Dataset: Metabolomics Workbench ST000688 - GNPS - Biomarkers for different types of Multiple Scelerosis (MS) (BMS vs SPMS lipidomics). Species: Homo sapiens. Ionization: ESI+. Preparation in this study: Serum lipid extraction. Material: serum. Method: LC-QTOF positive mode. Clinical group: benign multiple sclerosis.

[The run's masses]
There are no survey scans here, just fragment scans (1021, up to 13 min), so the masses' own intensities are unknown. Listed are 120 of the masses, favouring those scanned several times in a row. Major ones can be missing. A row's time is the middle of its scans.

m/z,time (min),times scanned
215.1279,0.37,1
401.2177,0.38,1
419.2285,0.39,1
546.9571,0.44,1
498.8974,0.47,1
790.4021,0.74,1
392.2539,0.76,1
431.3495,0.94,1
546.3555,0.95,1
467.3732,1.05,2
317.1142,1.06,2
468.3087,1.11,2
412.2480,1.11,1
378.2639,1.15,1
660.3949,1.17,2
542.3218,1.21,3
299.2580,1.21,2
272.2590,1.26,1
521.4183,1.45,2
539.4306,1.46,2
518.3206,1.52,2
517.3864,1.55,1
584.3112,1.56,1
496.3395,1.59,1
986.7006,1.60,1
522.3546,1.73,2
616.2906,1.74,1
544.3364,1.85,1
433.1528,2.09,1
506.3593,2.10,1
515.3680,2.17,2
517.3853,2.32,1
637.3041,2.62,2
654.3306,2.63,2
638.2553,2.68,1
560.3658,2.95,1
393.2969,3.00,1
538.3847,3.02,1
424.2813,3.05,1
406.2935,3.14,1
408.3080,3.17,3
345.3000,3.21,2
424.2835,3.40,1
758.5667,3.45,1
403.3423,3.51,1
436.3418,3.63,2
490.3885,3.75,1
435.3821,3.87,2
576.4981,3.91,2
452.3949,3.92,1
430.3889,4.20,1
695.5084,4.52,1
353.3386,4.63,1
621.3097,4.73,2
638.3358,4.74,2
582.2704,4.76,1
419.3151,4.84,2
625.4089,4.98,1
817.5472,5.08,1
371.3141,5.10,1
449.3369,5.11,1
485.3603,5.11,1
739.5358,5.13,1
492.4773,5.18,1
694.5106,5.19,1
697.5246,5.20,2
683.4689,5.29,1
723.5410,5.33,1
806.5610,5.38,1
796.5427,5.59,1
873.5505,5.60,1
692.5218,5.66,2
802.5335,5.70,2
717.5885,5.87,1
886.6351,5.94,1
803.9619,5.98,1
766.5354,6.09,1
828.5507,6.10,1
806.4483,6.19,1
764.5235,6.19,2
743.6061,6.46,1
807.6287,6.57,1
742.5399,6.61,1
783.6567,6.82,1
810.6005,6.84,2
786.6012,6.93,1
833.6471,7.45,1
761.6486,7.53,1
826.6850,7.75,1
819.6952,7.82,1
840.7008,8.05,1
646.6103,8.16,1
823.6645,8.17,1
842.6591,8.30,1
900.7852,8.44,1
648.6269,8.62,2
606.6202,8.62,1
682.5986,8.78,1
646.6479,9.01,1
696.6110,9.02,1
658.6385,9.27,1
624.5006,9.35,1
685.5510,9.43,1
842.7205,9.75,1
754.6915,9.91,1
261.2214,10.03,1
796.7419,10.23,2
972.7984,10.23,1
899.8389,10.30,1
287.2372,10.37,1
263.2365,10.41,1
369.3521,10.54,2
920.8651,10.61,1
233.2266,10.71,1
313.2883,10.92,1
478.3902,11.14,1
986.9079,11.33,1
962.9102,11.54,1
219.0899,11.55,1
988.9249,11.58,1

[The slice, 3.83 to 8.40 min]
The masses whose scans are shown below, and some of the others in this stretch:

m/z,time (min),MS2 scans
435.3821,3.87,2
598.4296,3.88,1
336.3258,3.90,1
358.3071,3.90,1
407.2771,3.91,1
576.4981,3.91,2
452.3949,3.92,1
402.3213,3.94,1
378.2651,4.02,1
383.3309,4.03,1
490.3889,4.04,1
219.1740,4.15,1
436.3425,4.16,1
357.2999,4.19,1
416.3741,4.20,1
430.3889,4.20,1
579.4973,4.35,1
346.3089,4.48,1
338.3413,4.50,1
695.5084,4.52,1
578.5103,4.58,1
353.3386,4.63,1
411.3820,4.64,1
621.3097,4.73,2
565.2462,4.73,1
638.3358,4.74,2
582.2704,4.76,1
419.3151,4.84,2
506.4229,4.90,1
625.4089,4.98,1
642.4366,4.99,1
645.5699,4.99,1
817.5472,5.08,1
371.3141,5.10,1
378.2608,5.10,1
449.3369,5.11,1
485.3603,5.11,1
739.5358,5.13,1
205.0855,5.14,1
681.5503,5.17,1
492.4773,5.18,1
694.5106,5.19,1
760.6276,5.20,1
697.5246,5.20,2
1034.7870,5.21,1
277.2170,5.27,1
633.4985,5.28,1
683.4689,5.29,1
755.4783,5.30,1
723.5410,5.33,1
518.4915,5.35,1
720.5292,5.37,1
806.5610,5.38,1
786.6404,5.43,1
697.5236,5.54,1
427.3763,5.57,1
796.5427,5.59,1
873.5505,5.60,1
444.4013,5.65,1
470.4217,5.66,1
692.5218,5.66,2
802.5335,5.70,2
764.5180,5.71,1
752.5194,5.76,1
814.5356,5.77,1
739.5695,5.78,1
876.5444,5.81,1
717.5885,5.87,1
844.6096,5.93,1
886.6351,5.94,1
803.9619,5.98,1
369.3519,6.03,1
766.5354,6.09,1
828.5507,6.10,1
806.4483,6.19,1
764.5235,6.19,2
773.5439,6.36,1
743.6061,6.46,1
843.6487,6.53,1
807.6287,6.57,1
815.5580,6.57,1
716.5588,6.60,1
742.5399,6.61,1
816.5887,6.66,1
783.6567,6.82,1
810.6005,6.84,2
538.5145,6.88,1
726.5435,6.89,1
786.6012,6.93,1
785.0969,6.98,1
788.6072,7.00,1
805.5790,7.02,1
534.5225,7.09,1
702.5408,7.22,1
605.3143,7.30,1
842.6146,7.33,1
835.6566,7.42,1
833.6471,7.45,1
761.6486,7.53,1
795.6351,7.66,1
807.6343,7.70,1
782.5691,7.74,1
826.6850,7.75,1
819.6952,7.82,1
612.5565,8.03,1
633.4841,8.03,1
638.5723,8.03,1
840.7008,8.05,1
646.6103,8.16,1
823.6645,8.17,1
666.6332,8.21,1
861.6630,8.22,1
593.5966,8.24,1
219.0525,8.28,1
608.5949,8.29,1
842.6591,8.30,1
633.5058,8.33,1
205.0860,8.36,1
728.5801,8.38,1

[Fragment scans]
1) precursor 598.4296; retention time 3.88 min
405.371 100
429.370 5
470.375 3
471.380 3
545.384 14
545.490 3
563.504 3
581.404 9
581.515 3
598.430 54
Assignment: Likely formula C33H56O8 ([M+NH4]+, ion C33H60NO8+). Estimated probability 0.95.
Annotated peaks:
405.371: C27H49O2+ loss of C6H11NO6
429.370: C29H49O2+ loss of C4H11NO6
545.384: C33H53O6+ loss of 2 H2O + NH3
581.404: C33H57O8+ loss of NH3
598.430: C33H60NO8+ (precursor)
Structure candidates for C33H56O8 [M+NH4]+, most likely first:
CCCCCCCCCCCCCCCCCCCCCc1cc(O)cc(OC2OC(C(=O)O)C(O)C(O)C2O)c1 (in silico) (0.21)
other (0.79)

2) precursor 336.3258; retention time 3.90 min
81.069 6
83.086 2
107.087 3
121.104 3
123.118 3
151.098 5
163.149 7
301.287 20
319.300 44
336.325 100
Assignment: Ion formula C22H42NO+; adduct and structure open. Estimated probability 0.97.
Annotated peaks:
81.069: C6H9+
83.086: C6H11+
123.118: C9H15+
163.149: C12H19+ loss of C10H23NO
301.287: C22H37+ loss of H2O + NH3
319.300: C22H39O+ loss of NH3
336.325: C22H42NO+ (precursor)

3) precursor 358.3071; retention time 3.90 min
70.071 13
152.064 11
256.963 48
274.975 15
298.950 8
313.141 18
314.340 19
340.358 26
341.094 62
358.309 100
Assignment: Ion formula C22H41NNaO+; adduct and structure open. This ion alone may not settle the call.

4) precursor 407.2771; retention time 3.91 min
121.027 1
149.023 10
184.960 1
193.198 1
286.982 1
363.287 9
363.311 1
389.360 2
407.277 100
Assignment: Precursor loses CO2 to 363.287. Formula candidates: C24H39O5+, score 0.15; C22H40NaO5+, score 0.12.

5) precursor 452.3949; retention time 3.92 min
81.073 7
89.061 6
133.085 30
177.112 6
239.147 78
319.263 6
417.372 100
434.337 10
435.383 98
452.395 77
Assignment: Tentative composition C24H54NO6+.

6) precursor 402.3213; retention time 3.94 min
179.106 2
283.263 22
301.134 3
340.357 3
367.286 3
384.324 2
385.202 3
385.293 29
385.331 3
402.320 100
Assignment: Tentative composition C22H44NO5+. Estimated probability 0.69.
Annotated peaks:
179.106: C11H15O2+
283.263: C18H35O2+ loss of C4H9NO3
367.286: C22H39O4+ loss of H2O + NH3
385.293: C22H41O5+ loss of NH3
402.320: C22H44NO5+ (precursor)

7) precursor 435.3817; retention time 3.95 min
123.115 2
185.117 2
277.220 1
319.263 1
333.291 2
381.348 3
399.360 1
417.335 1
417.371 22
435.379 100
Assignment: Tentative composition C28H51O3+. Estimated probability 0.79.
Annotated peaks:
185.117: C10H17O3+
319.263: C21H35O2+ loss of C7H16O
381.348: C28H45+ loss of 3 H2O
399.360: C28H47O+ loss of 2 H2O
417.371: C28H49O2+ loss of H2O
435.379: C28H51O3+ (precursor)

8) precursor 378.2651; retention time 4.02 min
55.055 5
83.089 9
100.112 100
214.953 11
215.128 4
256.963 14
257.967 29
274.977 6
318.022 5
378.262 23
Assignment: Likely formula C22H35NO4 ([M+H]+, ion C22H36NO4+). Estimated probability 0.84. Likely class: Benzene and substituted derivatives.
Annotated peaks:
55.055: C4H7+
100.112: C6H14N+
215.128: C11H19O4+ loss of C11H17N
378.262: C22H36NO4+ (precursor)

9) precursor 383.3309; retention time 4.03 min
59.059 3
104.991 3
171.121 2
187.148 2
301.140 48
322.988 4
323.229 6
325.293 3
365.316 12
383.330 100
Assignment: Tentative composition C27H43O+.

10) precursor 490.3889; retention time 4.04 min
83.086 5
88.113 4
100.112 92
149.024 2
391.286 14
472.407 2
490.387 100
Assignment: Likely formula C30H51NO4 ([M+H]+, ion C30H52NO4+). Estimated probability 0.87.
Annotated peaks:
83.086: C6H11+
100.112: C6H14N+
490.387: C30H52NO4+ (precursor)

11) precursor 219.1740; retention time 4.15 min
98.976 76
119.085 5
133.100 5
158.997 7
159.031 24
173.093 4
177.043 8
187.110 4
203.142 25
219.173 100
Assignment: Tentative composition C15H23O+. This spectrum alone may not be enough to confirm it.

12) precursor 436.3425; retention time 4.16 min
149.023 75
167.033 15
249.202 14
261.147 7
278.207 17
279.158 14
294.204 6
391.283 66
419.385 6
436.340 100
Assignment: Tentative composition C26H46NO4+. Estimated probability 0.77.
Annotated peaks:
149.023: C8H5O3+
167.033: C8H7O4+
279.158: C16H23O4+ loss of C10H23N
294.204: C17H28NO3+ loss of C9H18O
391.283: C24H39O4+ loss of C2H7N
436.340: C26H46NO4+ (precursor)

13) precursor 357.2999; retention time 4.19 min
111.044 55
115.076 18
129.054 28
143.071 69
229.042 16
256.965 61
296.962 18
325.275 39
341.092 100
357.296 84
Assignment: Tentative composition C21H41O4+.

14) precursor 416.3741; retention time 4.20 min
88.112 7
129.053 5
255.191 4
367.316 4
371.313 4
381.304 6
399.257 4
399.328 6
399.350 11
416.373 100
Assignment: Tentative composition C24H50NO4+.

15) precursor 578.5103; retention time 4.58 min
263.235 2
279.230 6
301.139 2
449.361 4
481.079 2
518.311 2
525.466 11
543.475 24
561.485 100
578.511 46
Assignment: Likely formula C36H64O4 ([M+NH4]+, ion C36H68NO4+). Estimated probability 0.87.
Annotated peaks:
279.230: C18H31O2+
525.466: C36H61O2+ loss of 2 H2O + NH3
543.475: C36H63O3+ loss of H2O + NH3
561.485: C36H65O4+ loss of NH3
578.511: C36H68NO4+ (precursor)

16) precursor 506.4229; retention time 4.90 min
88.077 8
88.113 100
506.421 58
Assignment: By mass alone: 88.113 C5H14N+, 88.077 C4H10NO+. Formula candidates: C31H56NO4+, score 0.29.

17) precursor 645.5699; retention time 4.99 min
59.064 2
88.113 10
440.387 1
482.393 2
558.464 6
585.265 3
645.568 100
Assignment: By mass alone: 88.113 C5H14N+. Formula candidates: C44H73N2O+, score 0.09.

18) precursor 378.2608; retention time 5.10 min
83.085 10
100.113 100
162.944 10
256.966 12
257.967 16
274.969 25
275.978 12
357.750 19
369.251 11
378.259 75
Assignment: By mass alone: 100.113 C6H14N+, 83.085 C6H11+.

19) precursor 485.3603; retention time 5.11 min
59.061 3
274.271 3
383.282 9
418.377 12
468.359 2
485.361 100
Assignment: Ion formula C29H50NaO4+; adduct and structure open. This ion alone may not settle the call.

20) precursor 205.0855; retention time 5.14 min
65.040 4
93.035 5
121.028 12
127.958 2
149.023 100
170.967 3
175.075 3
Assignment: [M+H-H2O]+ of C12H14O4; probably Monobutyl phthalate, CCCCOC(=O)c1ccccc1C(=O)O or a near isomer. Estimated probability 0.82.
Annotated peaks:
121.028: C7H5O2+ loss of C5H8O
149.023: C8H5O3+ loss of C4H8
Structure candidates for C12H14O4 [M+H-H2O]+, most likely first:
Monobutyl phthalate, CCCCOC(=O)c1ccccc1C(=O)O (0.39)
other (0.61)

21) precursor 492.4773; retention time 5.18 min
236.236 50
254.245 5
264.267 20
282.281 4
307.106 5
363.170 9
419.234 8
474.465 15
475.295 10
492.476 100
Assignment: Ion formula C32H62NO2+; adduct and structure open. Estimated probability 1.00.
Annotated peaks:
236.236: C16H30N+
264.267: C18H34N+
474.465: C32H60NO+ loss of H2O
492.476: C32H62NO2+ (precursor)

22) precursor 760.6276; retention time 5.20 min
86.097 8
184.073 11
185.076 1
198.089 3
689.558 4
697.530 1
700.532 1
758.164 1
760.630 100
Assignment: Ion formula C42H87N3O6P+; adduct and structure open. Estimated probability 0.95.
Annotated peaks:
86.097: C5H12N+
184.073: C5H15NO4P+
198.089: C6H17NO4P+
689.558: C38H78N2O6P+ loss of C4H9N
760.630: C42H87N3O6P+ (precursor)

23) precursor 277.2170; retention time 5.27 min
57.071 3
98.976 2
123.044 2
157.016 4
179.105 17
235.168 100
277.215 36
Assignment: Likely formula C18H28O2 ([M+H]+, ion C18H29O2+). Estimated probability 0.97.
Annotated peaks:
179.105: C11H15O2+ loss of C7H14
235.168: C15H23O2+ loss of C3H6
277.215: C18H29O2+ (precursor)

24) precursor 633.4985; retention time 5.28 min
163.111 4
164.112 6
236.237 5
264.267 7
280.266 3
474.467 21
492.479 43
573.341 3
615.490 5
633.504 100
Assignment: Formula candidates: C41H65N2O3+, score 0.86. If right, neutral C41H64N2O3, [M+H]+. Under C41H65N2O3+: peaks explained: 615.490 C41H63N2O2+, 474.467 C32H60NO+, 264.267 C18H34N+, 236.237 C16H30N+, 163.111 C11H15O+.

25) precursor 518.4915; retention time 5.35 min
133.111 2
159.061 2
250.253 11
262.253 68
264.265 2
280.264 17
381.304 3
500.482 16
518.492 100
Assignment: Ion formula C34H64NO2+; adduct and structure open. Estimated probability 1.00.
Annotated peaks:
250.253: C17H32N+
262.253: C18H32N+
280.264: C18H34NO+
500.482: C34H62NO+ loss of H2O
518.492: C34H64NO2+ (precursor)

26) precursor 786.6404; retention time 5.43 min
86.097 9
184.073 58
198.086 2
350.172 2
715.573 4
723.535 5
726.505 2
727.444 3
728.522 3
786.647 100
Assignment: Tentative composition C45H89NO7P+. This ion alone may not settle the call. Estimated probability 0.57.
Annotated peaks:
86.097: C5H12N+
184.073: C5H15NO4P+
715.573: C45H80O4P+

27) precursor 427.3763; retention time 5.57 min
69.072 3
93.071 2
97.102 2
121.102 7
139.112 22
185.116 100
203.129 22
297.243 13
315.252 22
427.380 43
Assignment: Likely formula C26H50O4 ([M+H]+, ion C26H51O4+). Estimated probability 0.99.
Annotated peaks:
121.102: C9H13+
139.112: C9H15O+
185.116: C10H17O3+
297.243: C18H33O3+ loss of C8H18O
315.252: C18H35O4+ loss of C8H16
427.380: C26H51O4+ (precursor)

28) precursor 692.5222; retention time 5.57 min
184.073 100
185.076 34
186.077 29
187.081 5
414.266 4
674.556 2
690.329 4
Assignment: phosphatidylcholine; PC 29:0; C37H74NO8P; [M+H]+.
Annotated peaks:
184.073: C5H15NO4P+

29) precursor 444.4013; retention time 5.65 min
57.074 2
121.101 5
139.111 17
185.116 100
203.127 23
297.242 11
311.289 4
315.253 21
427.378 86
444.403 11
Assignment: Likely formula C26H50O4 ([M+NH4]+, ion C26H54NO4+). Estimated probability 1.00. Likely class: Fatty Acyls.
Annotated peaks:
121.101: C9H13+
139.111: C9H15O+
185.116: C10H17O3+
203.127: C10H19O4+
315.253: C18H35O4+ loss of C8H19N
427.378: C26H51O4+ loss of NH3
444.403: C26H54NO4+ (precursor)

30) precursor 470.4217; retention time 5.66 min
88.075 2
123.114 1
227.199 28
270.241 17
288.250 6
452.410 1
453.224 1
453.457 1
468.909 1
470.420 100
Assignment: Ion formula C28H56NO4+; adduct and structure open. Estimated probability 1.00.
Annotated peaks:
88.075: C4H10NO+
227.199: C14H27O2+
270.241: C16H32NO2+
470.420: C28H56NO4+ (precursor)

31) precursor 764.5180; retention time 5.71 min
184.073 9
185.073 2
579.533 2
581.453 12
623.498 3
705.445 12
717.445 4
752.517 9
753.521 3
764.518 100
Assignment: Ion formula C41H76NNaO8P+; adduct and structure open. Estimated probability 0.97.
Annotated peaks:
623.498: C39H68NaO4+ loss of C2H8NO4P
705.445: C38H67NaO8P+ loss of C3H9N
764.518: C41H76NNaO8P+ (precursor)

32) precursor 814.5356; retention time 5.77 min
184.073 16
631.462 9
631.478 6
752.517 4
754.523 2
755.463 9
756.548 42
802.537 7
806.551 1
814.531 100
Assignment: Tentative composition C45H78NNaO8P+. This spectrum alone may not be enough to confirm it. Estimated probability 0.50.
Annotated peaks:
631.478: C37H69NaO4P+ loss of C8H9NO4
755.463: C42H69NaO8P+ loss of C3H9N
814.531: C45H78NNaO8P+ (precursor)

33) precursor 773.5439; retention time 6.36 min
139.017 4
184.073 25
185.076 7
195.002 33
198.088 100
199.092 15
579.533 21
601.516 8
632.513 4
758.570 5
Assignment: Tentative composition C46H78O7P+. This ion alone may not settle the call. Estimated probability 0.50.
Annotated peaks:
198.088: C10H14O4+•
579.533: C37H71O4+ loss of C9H7O3P
601.516: C39H69O4+ loss of C7H9O3P

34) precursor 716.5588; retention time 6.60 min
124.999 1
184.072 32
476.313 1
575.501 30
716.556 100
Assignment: Likely formula C40H78NO7P ([M+H]+, ion C40H79NO7P+). Estimated probability 0.91.
Annotated peaks:
184.072: C5H15NO4P+
575.501: C37H67O4+
716.556: C40H79NO7P+ (precursor)

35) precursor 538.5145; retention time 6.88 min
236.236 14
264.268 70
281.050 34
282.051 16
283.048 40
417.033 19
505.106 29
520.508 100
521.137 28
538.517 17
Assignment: Tentatively the lipid Cer 34:1;O2 (C34H67NO3, [M+H]+). A better scan would help confirm this. Estimated probability 0.59.
Annotated peaks:
236.236: C16H30N+
264.268: C18H34N+
520.508: C34H66NO2+ loss of H2O
538.517: C34H68NO3+ (precursor)

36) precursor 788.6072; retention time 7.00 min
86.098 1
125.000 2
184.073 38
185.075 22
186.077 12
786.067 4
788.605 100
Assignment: Tentative composition C44H85NO8P+. What was isolated is the M+2 isotope of that ion.

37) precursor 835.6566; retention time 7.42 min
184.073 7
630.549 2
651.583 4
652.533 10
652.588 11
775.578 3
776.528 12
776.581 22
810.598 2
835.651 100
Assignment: Tentatively the lipid SM 42:3;O2 (C47H91N2O6P, [M+Na]+). What was isolated is the M+2 isotope of that ion. Estimated probability 0.63.

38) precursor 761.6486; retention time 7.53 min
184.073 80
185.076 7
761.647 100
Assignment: Likely formula C43H89N2O6P ([M+H]+, ion C43H90N2O6P+). Estimated probability 0.88.
Annotated peaks:
184.073: C5H15NO4P+
761.647: C43H90N2O6P+ (precursor)

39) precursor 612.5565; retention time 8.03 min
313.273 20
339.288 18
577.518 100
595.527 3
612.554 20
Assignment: [M+NH4]+ of DG 16:0_18:1, C37H70O5 (rule-based lipid annotation).
Annotated peaks:
313.273: C19H37O3+
339.288: C21H39O3+
577.518: C37H69O4+ loss of H2O + NH3
612.554: C37H74NO5+ (precursor)

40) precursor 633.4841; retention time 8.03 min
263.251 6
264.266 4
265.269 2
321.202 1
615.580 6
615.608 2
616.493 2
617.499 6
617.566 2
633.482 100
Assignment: Comes out with scan 39, and together they fit one molecule, C37H70O5, as [M+NH4]+ there and [M+K]+ here. So this ion is probably C37H70KO5+.

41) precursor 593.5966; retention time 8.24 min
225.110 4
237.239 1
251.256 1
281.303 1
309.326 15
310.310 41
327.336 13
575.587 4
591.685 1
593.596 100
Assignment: [M+H]+ of C38H76N2O2; probably CCCCCCCCCCCCCCCCCC(=O)NCCNC(=O)CCCCCCCCCCCCCCCCC or a near isomer. Estimated probability 0.73. Likely class: Fatty Acyls.
Annotated peaks:
309.326: C20H41N2+
310.310: C20H40NO+
327.336: C20H43N2O+
575.587: C38H75N2O+ loss of H2O
593.596: C38H77N2O2+ (precursor)

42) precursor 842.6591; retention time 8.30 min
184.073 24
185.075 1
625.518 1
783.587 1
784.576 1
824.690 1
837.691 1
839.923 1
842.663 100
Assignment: Likely formula C48H92NO8P ([M+H]+, ion C48H93NO8P+). Estimated probability 0.81.
Annotated peaks:
184.073: C5H15NO4P+
783.587: C45H84O8P+ loss of C3H9N
842.663: C48H93NO8P+ (precursor)

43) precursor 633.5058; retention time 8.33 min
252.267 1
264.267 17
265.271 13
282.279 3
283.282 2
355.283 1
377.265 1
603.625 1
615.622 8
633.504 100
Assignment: Ion formula C37H70NaO6+; adduct and structure open. This ion alone may not settle the call.

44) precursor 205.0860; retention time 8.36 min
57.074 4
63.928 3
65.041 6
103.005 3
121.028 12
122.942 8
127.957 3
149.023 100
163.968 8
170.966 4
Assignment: [M+H-H2O]+ of C12H14O4; probably Monobutyl phthalate, CCCCOC(=O)c1ccccc1C(=O)O or a near isomer. Estimated probability 0.82.
Annotated peaks:
121.028: C7H5O2+ loss of C5H8O
149.023: C8H5O3+ loss of C4H8
Structure candidates for C12H14O4 [M+H-H2O]+, most likely first:
Monobutyl phthalate, CCCCOC(=O)c1ccccc1C(=O)O (0.39)
other (0.61)

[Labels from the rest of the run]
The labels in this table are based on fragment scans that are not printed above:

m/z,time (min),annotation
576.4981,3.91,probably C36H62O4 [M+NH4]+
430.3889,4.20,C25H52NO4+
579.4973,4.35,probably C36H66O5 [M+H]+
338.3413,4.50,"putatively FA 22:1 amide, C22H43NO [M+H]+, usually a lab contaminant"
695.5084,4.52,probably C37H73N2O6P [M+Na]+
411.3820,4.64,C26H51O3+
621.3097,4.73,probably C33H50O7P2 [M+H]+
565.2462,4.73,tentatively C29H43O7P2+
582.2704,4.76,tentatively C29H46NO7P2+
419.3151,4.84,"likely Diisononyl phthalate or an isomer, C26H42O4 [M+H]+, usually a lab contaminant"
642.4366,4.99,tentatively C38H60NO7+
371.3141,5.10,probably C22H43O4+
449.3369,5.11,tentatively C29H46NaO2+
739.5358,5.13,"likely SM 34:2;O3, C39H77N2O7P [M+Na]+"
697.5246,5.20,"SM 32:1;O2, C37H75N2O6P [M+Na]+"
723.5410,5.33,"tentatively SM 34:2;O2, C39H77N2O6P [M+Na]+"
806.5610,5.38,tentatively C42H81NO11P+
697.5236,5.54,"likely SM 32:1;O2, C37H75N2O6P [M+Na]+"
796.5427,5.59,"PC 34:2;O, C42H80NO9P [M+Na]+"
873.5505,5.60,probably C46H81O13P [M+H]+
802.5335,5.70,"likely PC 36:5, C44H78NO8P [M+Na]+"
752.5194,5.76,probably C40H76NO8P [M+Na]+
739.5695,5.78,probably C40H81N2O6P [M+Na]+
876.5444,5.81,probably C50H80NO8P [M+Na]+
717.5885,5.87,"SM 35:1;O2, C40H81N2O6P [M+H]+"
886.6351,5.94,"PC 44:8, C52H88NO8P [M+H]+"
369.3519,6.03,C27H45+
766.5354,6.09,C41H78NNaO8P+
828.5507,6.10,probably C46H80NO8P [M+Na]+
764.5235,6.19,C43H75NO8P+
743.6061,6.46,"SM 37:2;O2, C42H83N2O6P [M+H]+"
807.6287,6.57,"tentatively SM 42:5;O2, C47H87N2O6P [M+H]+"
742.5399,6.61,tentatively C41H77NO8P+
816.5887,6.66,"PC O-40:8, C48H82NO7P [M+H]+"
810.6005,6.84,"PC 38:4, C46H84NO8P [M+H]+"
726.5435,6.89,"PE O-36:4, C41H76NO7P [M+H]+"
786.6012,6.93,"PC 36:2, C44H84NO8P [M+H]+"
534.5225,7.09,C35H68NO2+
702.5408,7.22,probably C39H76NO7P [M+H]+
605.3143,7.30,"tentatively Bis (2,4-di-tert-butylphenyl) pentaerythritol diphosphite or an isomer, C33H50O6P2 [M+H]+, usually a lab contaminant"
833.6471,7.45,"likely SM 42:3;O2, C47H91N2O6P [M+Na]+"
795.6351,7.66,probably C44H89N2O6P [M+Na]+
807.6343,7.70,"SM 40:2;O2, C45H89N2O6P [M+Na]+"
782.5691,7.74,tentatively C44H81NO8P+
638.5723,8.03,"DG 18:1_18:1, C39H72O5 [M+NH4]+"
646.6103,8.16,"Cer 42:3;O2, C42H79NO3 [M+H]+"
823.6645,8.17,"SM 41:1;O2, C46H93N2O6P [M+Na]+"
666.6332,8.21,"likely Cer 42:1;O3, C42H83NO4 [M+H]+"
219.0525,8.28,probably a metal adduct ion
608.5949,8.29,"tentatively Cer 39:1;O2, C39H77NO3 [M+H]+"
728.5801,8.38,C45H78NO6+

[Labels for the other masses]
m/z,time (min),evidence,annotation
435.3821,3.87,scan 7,tentatively C28H51O3+
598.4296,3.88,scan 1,probably C33H56O8 [M+NH4]+
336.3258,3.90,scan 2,C22H42NO+
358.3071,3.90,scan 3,probably C22H41NNaO+
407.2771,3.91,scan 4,not assigned
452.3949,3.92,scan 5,tentatively C24H54NO6+
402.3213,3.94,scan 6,tentatively C22H44NO5+
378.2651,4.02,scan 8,probably C22H35NO4 [M+H]+
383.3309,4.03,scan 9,tentatively C27H43O+
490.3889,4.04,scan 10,probably C30H51NO4 [M+H]+
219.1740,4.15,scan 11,tentatively C15H23O+
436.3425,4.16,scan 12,tentatively C26H46NO4+
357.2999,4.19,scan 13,tentatively C21H41O4+
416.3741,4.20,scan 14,tentatively C24H50NO4+
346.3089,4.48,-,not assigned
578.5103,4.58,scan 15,probably C36H64O4 [M+NH4]+
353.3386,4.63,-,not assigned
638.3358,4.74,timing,probably [M+NH4]+ of the molecule that gives 621.3097 (C33H50O7P2)
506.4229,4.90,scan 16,not assigned
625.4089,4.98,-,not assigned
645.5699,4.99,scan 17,not assigned
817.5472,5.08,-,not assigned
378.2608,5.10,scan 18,not assigned
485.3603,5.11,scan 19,probably C29H50NaO4+
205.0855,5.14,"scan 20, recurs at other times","likely Monobutyl phthalate or an isomer, C12H14O4 [M+H-H2O]+, usually a lab contaminant (perhaps background, or a peak's tail)"
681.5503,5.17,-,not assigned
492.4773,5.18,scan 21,C32H62NO2+
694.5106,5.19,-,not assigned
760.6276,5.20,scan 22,C42H87N3O6P+
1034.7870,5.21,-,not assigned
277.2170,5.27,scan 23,probably C18H28O2 [M+H]+
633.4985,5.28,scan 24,not assigned
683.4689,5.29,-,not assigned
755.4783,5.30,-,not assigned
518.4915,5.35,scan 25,C34H64NO2+
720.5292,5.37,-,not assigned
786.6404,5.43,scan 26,tentatively C45H89NO7P+
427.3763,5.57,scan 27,probably C26H50O4 [M+H]+
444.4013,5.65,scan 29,probably C26H50O4 [M+NH4]+
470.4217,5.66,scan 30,C28H56NO4+
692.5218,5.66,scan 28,"PC 29:0, C37H74NO8P [M+H]+"
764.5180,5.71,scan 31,C41H76NNaO8P+
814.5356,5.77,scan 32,tentatively C45H78NNaO8P+
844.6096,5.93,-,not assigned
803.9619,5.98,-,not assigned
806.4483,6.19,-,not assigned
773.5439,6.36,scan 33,tentatively C46H78O7P+
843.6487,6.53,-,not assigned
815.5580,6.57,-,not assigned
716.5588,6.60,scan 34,probably C40H78NO7P [M+H]+
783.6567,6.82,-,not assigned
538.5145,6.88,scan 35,"tentatively Cer 34:1;O2, C34H67NO3 [M+H]+"
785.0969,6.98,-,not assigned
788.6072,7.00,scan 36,perhaps an isotope peak of C44H85NO8P+
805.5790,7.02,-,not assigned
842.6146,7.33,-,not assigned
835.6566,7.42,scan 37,perhaps an isotope peak of C47H91N2NaO6P+
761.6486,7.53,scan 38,probably C43H89N2O6P [M+H]+
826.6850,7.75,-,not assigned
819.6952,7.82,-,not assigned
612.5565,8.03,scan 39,"DG 16:0_18:1, C37H70O5 [M+NH4]+"
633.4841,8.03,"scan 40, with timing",probably [M+K]+ of the molecule that gives 612.5565 (DG 16:0_18:1)
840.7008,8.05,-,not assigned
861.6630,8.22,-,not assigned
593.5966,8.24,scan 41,"likely CCCCCCCCCCCCCCCCCC(=O)NCCNC(=O)CCCCCCCCCCCCCCCCC or an isomer, C38H76N2O2 [M+H]+, usually a lab contaminant"
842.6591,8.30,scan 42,probably C48H92NO8P [M+H]+
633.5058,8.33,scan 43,probably C37H70NaO6+
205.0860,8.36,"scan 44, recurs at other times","likely Monobutyl phthalate or an isomer, C12H14O4 [M+H-H2O]+, usually a lab contaminant (perhaps background, or a peak's tail)"

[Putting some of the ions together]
- At 4.73 min, 2 masses probably come from one molecule, C33H50O7P2: 621.3097 [M+H]+ and 638.3358 [M+NH4]+.
- At 8.03 min, 2 masses probably come from one molecule, DG 16:0_18:1 (C37H70O5): 612.5565 [M+NH4]+ and 633.4841 [M+K]+.